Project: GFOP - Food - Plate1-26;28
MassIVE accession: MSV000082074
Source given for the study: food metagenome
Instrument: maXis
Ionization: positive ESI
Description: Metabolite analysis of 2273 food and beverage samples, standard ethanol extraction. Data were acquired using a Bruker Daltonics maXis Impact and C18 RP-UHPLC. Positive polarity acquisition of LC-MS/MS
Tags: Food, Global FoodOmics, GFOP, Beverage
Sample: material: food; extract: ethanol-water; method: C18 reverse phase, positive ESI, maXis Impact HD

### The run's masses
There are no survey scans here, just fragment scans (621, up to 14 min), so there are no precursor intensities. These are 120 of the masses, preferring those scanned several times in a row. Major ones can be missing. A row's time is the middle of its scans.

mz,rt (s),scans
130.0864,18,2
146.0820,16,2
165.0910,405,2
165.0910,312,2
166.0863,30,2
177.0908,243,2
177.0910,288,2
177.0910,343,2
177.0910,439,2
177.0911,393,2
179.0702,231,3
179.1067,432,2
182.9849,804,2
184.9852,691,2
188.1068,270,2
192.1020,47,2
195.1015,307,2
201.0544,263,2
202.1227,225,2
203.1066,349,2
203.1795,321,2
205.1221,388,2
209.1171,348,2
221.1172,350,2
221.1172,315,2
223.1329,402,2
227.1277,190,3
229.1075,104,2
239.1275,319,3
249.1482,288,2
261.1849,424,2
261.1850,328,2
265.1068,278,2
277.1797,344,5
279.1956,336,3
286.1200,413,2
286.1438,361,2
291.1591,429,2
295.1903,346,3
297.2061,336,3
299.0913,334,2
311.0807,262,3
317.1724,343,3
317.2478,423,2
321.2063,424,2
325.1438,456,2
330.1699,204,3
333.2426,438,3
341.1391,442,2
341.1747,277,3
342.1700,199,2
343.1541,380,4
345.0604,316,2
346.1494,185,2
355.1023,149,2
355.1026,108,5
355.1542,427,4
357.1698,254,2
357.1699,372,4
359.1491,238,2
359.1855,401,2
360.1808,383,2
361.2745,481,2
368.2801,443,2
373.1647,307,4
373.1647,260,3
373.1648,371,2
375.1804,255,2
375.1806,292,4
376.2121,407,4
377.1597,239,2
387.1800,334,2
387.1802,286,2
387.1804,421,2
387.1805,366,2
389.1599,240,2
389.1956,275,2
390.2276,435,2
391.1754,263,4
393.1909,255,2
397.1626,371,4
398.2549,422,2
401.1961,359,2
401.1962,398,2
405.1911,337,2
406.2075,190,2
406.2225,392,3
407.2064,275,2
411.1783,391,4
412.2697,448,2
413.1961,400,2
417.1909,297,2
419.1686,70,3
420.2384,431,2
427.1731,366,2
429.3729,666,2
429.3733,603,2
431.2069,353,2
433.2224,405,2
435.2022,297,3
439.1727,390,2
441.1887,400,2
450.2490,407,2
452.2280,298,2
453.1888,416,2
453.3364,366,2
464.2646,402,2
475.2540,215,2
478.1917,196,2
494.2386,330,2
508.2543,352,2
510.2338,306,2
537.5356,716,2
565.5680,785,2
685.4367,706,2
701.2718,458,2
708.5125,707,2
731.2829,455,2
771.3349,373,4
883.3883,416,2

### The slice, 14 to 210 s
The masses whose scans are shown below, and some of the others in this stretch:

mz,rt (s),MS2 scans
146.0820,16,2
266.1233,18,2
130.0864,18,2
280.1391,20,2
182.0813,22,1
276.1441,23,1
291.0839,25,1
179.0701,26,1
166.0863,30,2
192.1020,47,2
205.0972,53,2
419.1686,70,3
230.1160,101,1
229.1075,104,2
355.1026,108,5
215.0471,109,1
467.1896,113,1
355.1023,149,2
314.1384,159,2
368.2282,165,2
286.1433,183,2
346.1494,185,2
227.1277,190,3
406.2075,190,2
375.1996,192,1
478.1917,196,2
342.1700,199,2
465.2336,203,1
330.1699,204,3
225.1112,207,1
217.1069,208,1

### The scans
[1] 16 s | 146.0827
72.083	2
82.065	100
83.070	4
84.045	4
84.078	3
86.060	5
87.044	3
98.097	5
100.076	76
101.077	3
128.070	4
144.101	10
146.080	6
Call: Low-mass fragments fit 100.076 C5H10NO+, 82.065 C5H8N+.

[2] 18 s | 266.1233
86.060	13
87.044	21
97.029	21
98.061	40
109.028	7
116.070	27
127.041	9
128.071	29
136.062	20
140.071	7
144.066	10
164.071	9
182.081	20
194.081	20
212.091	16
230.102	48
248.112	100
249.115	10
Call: Ion C10H20NO7+, likely [M+H]+ of C10H19NO7; structure open. Class: Carboxylic acids and derivatives.
Candidates for C10H19NO7 [M+H]+, with the chance of each: 1-[(3-carboxypropyl)amino]-1-deoxy-fructofuranose, O=C(O)CCCNCC1(O)OC(CO)C(O)C1O 30%; O=C(O)CCCNCC1(O)OCC(O)C(O)C1O 9%; O=C(O)CCCNC1C(O)OC(CO)C(O)C1O 6%; O=C(O)CCCNCC(=O)C(O)C(O)C(O)CO 4%; O=C(O)CCCNCC1OC(O)(CO)C(O)C1O 3%; something else 48%
Assigned peaks: 86.060 = C4H8NO+; 87.044 = C4H7O2+; 97.029 = C5H5O2+; 98.061 = C5H8NO+; 109.028 = C6H5O2+; 116.070 = C5H10NO2+; 128.071 = C6H10NO2+; 140.071 = C7H10NO2+; 144.066 = C6H10NO3+; 164.071 = C9H10NO2+; 182.081 = C9H12NO3+; 194.081 = C10H12NO3+; 212.091 = C10H14NO4+; 230.102 = C10H16NO5+; 248.112 = C10H18NO6+

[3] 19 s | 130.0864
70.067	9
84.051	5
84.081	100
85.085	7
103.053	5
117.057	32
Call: Tentatively Pipecolic acid, O=C(O)C1CCCCN1 (C6H11NO2, [M+H]+). Class: Carboxylic acids and derivatives. This scan alone may not settle the call.
Candidates for C6H11NO2 [M+H]+, with the chance of each: Pipecolic acid, O=C(O)C1CCCCN1 65%; something else 35%
Assigned peaks: 84.081 = C5H10N+

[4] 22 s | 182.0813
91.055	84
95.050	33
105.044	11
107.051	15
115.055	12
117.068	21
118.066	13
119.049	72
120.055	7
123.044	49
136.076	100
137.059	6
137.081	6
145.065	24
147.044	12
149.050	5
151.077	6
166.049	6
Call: [M+H]+ of C9H11NO3, probably Tyrosine, NC(Cc1ccc(O)cc1)C(=O)O. This scan alone may not settle the call.
Candidates for C9H11NO3 [M+H]+, with the chance of each: Tyrosine, NC(Cc1ccc(O)cc1)C(=O)O 85%; something else 15%
Assigned peaks: 91.055 = C7H7+ benzyl/tropylium; 95.050 = C6H7O+ (*c1ccc(O)cc1); 118.066 = C8H8N+; 119.049 = C8H7O+; 123.044 = C7H7O2+; 136.076 = C8H10NO+ tyrosine immonium; 147.044 = C9H7O2+

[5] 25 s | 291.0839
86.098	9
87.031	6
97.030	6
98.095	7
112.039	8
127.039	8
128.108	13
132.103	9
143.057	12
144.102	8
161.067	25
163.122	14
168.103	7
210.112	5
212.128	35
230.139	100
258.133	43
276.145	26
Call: Low-mass fragments fit 144.102 C7H14NO2+, 127.039 C6H7O3+, 112.039 C5H6NO2+.

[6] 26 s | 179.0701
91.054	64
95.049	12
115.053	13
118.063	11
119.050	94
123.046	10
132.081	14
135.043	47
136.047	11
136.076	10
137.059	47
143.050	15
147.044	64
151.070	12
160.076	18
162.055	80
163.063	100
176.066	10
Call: Best ion formula, uncertain: C10H11O3+. Another ion of the same compound would help confirm this.

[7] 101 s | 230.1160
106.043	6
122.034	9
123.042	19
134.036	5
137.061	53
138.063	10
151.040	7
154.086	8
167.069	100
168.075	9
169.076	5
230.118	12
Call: Low-mass fragments fit 169.076 C11H9N2+, 154.086 C8H12NO2+.

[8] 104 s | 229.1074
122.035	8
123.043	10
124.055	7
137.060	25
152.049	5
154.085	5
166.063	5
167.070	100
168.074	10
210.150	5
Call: Ion C11H17O5+, likely [M+H]+ of C11H16O5; structure open.
Assigned peaks: 123.043 = C7H7O2+; 167.070 = C9H11O3+

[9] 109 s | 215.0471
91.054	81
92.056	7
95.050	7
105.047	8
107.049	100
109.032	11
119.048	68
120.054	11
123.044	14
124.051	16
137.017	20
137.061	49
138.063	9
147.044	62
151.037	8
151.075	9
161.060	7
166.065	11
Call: Ion C10H12ClO3+, likely [M+H]+ of C10H11ClO3; structure open.
Candidates for C10H11ClO3 [M+H]+, with the chance of each: COc1cc(CC(=O)CCl)ccc1O (in silico) 12%; something else 88%
Assigned peaks: 91.054 = C7H7+; 95.050 = C6H7O+; 107.049 = C7H7O+; 123.044 = C7H7O2+; 124.051 = C7H8O2+•; 147.044 = C9H7O2+; 151.075 = C9H11O2+; 161.060 = C10H9O2+

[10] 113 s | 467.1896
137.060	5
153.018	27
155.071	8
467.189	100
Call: Ion C21H32NaO10+, likely [M+Na]+ of C21H32O10; structure open. This scan alone may not settle the call.
Assigned peaks: 153.018 = C7H5O4+; 155.071 = C8H11O3+; 467.189 = C21H32NaO10+ precursor

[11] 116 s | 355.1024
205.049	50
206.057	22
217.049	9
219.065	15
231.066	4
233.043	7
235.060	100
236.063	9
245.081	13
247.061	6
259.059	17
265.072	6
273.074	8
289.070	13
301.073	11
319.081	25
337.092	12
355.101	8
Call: Tentatively Biflorin, Cc1cc(=O)c2c(O)c(C3OC(CO)C(O)C(O)C3O)c(O)cc2o1 or a related isomer (C16H18O9, [M+H]+).
Candidates for C16H18O9 [M+H]+, with the chance of each: Biflorin, Cc1cc(=O)c2c(O)c(C3OC(CO)C(O)C(O)C3O)c(O)cc2o1 37%; Isobiflorin, Cc1cc(=O)c2c(O)cc(O)c(C3OC(CO)C(O)C(O)C3O)c2o1 21%; something else 42%
Assigned peaks: 205.049 = C11H9O4+; 206.057 = C11H10O4+•; 217.049 = C12H9O4+; 219.065 = C12H11O4+; 231.066 = C13H11O4+; 235.060 = C12H11O5+; 245.081 = C14H13O4+; 247.061 = C13H11O5+; 289.070 = C15H13O6+; 319.081 = C16H15O7+; 337.092 = C16H17O8+; 355.101 = C16H19O9+ precursor

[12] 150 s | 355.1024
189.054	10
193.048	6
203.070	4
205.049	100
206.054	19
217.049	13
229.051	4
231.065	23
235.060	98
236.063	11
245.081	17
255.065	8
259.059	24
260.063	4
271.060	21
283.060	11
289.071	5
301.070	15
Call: Tentatively Biflorin, Cc1cc(=O)c2c(O)c(C3OC(CO)C(O)C(O)C3O)c(O)cc2o1 or a related isomer (C16H18O9, [M+H]+).
Candidates for C16H18O9 [M+H]+, with the chance of each: Biflorin, Cc1cc(=O)c2c(O)c(C3OC(CO)C(O)C(O)C3O)c(O)cc2o1 37%; Isobiflorin, Cc1cc(=O)c2c(O)cc(O)c(C3OC(CO)C(O)C(O)C3O)c2o1 21%; something else 42%
Assigned peaks: 189.054 = C11H9O3+; 203.070 = C12H11O3+; 205.049 = C11H9O4+; 217.049 = C12H9O4+; 231.065 = C13H11O4+; 235.060 = C12H11O5+; 245.081 = C14H13O4+; 255.065 = C15H11O4+; 259.059 = C14H11O5+; 271.060 = C15H11O5+; 283.060 = C16H11O5+; 289.071 = C15H13O6+; 301.070 = C16H13O6+

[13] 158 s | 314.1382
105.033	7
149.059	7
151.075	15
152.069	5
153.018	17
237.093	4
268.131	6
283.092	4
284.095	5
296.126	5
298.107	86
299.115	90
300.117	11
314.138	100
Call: Ion C18H20NO4+, likely [M+H]+ of C18H19NO4; structure open.
Assigned peaks: 105.033 = C7H5O+; 149.059 = C9H9O2+; 151.075 = C9H11O2+; 153.018 = C7H5O4+; 298.107 = C17H16NO4+; 299.115 = C17H17NO4+•; 314.138 = C18H20NO4+ precursor

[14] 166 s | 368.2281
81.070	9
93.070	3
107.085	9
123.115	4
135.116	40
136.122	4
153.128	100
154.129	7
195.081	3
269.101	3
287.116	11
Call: Ion C16H34NO8+, likely [M+NH4]+ of C16H30O8; structure open.
Assigned peaks: 81.070 = C6H9+; 107.085 = C8H11+; 135.116 = C10H15+; 153.128 = C10H17O+

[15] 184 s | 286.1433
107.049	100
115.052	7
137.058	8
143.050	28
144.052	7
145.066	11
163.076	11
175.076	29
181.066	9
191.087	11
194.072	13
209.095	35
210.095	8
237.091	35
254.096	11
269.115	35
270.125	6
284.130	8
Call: [M+H]+ of Coclaurine (C17H19NO3); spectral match. C1Cc2cc(OC)c(O)cc2C(Cc2ccc(O)cc2)N1.
Assigned peaks: 107.049 = C7H7O+ hydroxybenzyl; 143.050 = C10H7O+; 194.072 = C14H10O+•; 209.095 = C15H13O+; 237.091 = C16H13O2+

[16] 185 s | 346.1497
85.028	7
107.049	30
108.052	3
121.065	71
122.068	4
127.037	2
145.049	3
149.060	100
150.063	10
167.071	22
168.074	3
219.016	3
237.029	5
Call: Tentatively Dihydromelilotoside, O=C(O)CCc1ccccc1OC1OC(CO)C(O)C(O)C1O or a related isomer (C15H20O8, [M+NH4]+). Class: Organooxygen compounds.
Candidates for C15H20O8 [M+NH4]+, with the chance of each: Dihydromelilotoside, O=C(O)CCc1ccccc1OC1OC(CO)C(O)C(O)C1O 15%; something else 85%
Assigned peaks: 85.028 = C4H5O2+; 107.049 = C7H7O+; 121.065 = C8H9O+; 149.060 = C9H9O2+; 167.071 = C9H11O3+

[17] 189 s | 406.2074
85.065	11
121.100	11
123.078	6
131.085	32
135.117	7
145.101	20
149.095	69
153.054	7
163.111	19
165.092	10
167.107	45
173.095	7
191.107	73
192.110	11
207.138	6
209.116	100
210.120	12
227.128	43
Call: Likely 12:4+3O fatty acyl hexoside, O=C(O)CC1CCC(=O)C1CC=CCCOC1OC(CO)C(O)C(O)C1O or a close isomer (C18H28O9, [M+NH4]+).
Candidates for C18H28O9 [M+NH4]+, with the chance of each: 12:4+3O fatty acyl hexoside, O=C(O)CC1CCC(=O)C1CC=CCCOC1OC(CO)C(O)C(O)C1O 33%; beta-Glucopyranosyl-11-hydroxyjasmonic acid, CC(C=CCC1C(=O)CCC1CC(=O)O)OC1OC(CO)C(O)C(O)C1O 9%; O=C(O)CC1CCC(=O)C1CC=CCCOC1C(CO)OC(O)C(O)C1O 6%; CC(C=CCC1C(=O)CCC1CC(=O)O)OC1(O)C(CO)OCC(O)C1O 3%; something else 49%
Assigned peaks: 85.065 = C5H9O+; 131.085 = C10H11+; 135.117 = C10H15+; 145.101 = C11H13+; 149.095 = C10H13O+; 153.054 = C8H9O3+; 163.111 = C11H15O+; 165.092 = C10H13O2+; 167.107 = C10H15O2+; 173.095 = C12H13O+; 191.107 = C12H15O2+; 207.138 = C13H19O2+; 209.116 = C12H17O3+; 227.128 = C12H19O4+

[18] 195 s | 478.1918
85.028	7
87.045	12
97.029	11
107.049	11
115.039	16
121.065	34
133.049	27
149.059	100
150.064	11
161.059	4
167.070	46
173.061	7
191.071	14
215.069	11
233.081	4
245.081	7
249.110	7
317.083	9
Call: Ion C20H32NO12+, likely [M+NH4]+ of C20H28O12; structure open.
Candidates for C20H28O12 [M+NH4]+, with the chance of each: O=C(O)CCc1ccccc1OC1OC(COC2OCC(O)(CO)C2O)C(O)C(O)C1O 12%; something else 88%
Assigned peaks: 85.028 = C4H5O2+; 87.045 = C4H7O2+; 97.029 = C5H5O2+; 107.049 = C7H7O+; 115.039 = C5H7O3+; 121.065 = C8H9O+; 133.049 = C5H9O4+; 149.059 = C9H9O2+; 161.059 = C10H9O2+; 167.070 = C9H11O3+; 191.071 = C11H11O3+; 215.069 = C13H11O3+; 233.081 = C13H13O4+; 245.081 = C14H13O4+

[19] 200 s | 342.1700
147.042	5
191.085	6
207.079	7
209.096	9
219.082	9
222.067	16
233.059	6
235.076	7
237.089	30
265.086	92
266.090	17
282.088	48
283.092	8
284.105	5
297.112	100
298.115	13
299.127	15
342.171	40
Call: Composition C20H24NO4+; not identified further.
Assigned peaks: 191.085 = C15H11+; 209.096 = C15H13O+; 222.067 = C15H10O2+•; 265.086 = C17H13O3+; 282.088 = C17H14O4+•; 297.112 = C18H17O4+; 299.127 = C18H19O4+; 342.171 = C20H24NO4+ precursor

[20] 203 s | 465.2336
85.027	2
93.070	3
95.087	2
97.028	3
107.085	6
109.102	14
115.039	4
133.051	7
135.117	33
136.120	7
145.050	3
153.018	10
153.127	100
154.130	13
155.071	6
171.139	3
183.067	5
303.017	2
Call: Composition C21H37O11+; not identified further.
Assigned peaks: 107.085 = C8H11+; 109.102 = C8H13+; 115.039 = C5H7O3+; 135.117 = C10H15+; 153.018 = C7H5O4+; 153.127 = C10H17O+

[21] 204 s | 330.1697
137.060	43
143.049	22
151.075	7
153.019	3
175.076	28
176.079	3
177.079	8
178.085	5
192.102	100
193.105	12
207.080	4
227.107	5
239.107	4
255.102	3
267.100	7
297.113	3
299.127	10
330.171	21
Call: [M+H]+ of Reticuline (C19H23NO4); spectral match. COc1ccc(CC2c3cc(O)c(OC)cc3CCN2C)cc1O.
Assigned peaks: 143.049 = C10H7O+; 151.075 = C9H11O2+; 175.076 = C11H11O2+; 192.102 = C11H14NO2+ (*C1c2cc(O)c(OC)cc2CCN1C); 227.107 = C15H15O2+; 239.107 = C16H15O2+; 255.102 = C16H15O3+; 299.127 = C18H19O4+; 330.171 = C19H24NO4+ precursor

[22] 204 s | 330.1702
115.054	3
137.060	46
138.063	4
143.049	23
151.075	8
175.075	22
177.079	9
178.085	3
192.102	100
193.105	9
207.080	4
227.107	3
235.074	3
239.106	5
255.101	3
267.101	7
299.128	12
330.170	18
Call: [M+H]+, C19H23NO4, COc1ccc(CC2c3cc(O)c(OC)cc3CCN2C)cc1O, Reticuline [level 2].
Assigned peaks: 115.054 = C9H7+; 143.049 = C10H7O+; 151.075 = C9H11O2+; 175.075 = C11H11O2+; 192.102 = C11H14NO2+ (*C1c2cc(O)c(OC)cc2CCN1C); 227.107 = C15H15O2+; 235.074 = C16H11O2+; 239.106 = C16H15O2+; 255.101 = C16H15O3+; 267.101 = C17H15O3+; 299.128 = C18H19O4+; 330.170 = C19H24NO4+ precursor

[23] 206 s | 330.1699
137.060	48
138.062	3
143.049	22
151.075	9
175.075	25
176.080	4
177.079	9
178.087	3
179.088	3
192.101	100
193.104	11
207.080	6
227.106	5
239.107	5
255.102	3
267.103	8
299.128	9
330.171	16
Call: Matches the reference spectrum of Reticuline. Formula C19H23NO4, ion [M+H]+, structure COc1ccc(CC2c3cc(O)c(OC)cc3CCN2C)cc1O.
Assigned peaks: 143.049 = C10H7O+; 151.075 = C9H11O2+; 175.075 = C11H11O2+; 178.087 = C10H12NO2+; 192.101 = C11H14NO2+ (*C1c2cc(O)c(OC)cc2CCN1C); 227.106 = C15H15O2+; 239.107 = C16H15O2+; 255.102 = C16H15O3+; 299.128 = C18H19O4+; 330.171 = C19H24NO4+ precursor

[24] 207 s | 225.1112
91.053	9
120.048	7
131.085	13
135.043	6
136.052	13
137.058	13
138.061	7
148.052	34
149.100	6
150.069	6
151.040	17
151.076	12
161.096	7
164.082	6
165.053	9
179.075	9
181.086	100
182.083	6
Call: Low-mass fragments fit 151.076 C9H11O2+, 131.085 C10H11+.

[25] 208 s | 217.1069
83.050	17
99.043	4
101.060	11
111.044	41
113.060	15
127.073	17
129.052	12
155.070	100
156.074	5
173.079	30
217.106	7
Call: Tentatively Lactone G (AA-DEG), O=C1CCCCC(=O)OCCOCCO1 (C10H16O5, [M+H]+).
Candidates for C10H16O5 [M+H]+, with the chance of each: Lactone G (AA-DEG), O=C1CCCCC(=O)OCCOCCO1 61%; something else 39%
Assigned peaks: 83.050 = C5H7O+; 99.043 = C5H7O2+; 101.060 = C5H9O2+; 111.044 = C6H7O2+; 113.060 = C6H9O2+; 155.070 = C8H11O3+; 217.106 = C10H17O5+ precursor

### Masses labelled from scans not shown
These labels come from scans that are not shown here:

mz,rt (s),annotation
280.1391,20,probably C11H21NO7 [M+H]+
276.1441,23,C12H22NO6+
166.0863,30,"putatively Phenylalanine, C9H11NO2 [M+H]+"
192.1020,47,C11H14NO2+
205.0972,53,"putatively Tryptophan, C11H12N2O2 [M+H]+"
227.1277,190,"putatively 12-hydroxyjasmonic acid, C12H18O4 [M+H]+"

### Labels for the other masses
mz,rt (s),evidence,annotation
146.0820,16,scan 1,not assigned
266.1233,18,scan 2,probably C10H19NO7 [M+H]+
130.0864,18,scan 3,"tentatively Pipecolic acid, C6H11NO2 [M+H]+"
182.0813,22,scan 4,"likely Tyrosine, C9H11NO3 [M+H]+"
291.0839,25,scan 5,not assigned
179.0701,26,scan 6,tentatively C10H11O3+
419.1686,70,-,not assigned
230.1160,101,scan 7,not assigned
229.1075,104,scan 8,probably C11H16O5 [M+H]+
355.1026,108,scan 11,"tentatively Biflorin or an isomer, C16H18O9 [M+H]+"
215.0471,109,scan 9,probably C10H11ClO3 [M+H]+
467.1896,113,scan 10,probably C21H32O10 [M+Na]+
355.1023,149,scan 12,"tentatively Biflorin or an isomer, C16H18O9 [M+H]+"
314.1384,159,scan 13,probably C18H19NO4 [M+H]+
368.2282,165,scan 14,probably C16H30O8 [M+NH4]+
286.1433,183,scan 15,"putatively Coclaurine, C17H19NO3 [M+H]+"
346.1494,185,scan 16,"tentatively Dihydromelilotoside or an isomer, C15H20O8 [M+NH4]+"
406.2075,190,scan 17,"likely 12:4+3O fatty acyl hexoside or an isomer, C18H28O9 [M+NH4]+"
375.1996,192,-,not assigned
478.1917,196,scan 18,probably C20H28O12 [M+NH4]+
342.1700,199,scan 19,C20H24NO4+
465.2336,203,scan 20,C21H37O11+
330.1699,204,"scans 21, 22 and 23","putatively Reticuline, C19H23NO4 [M+H]+"
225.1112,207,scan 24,not assigned
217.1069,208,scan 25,"tentatively Lactone G (AA-DEG), C10H16O5 [M+H]+, usually a lab contaminant"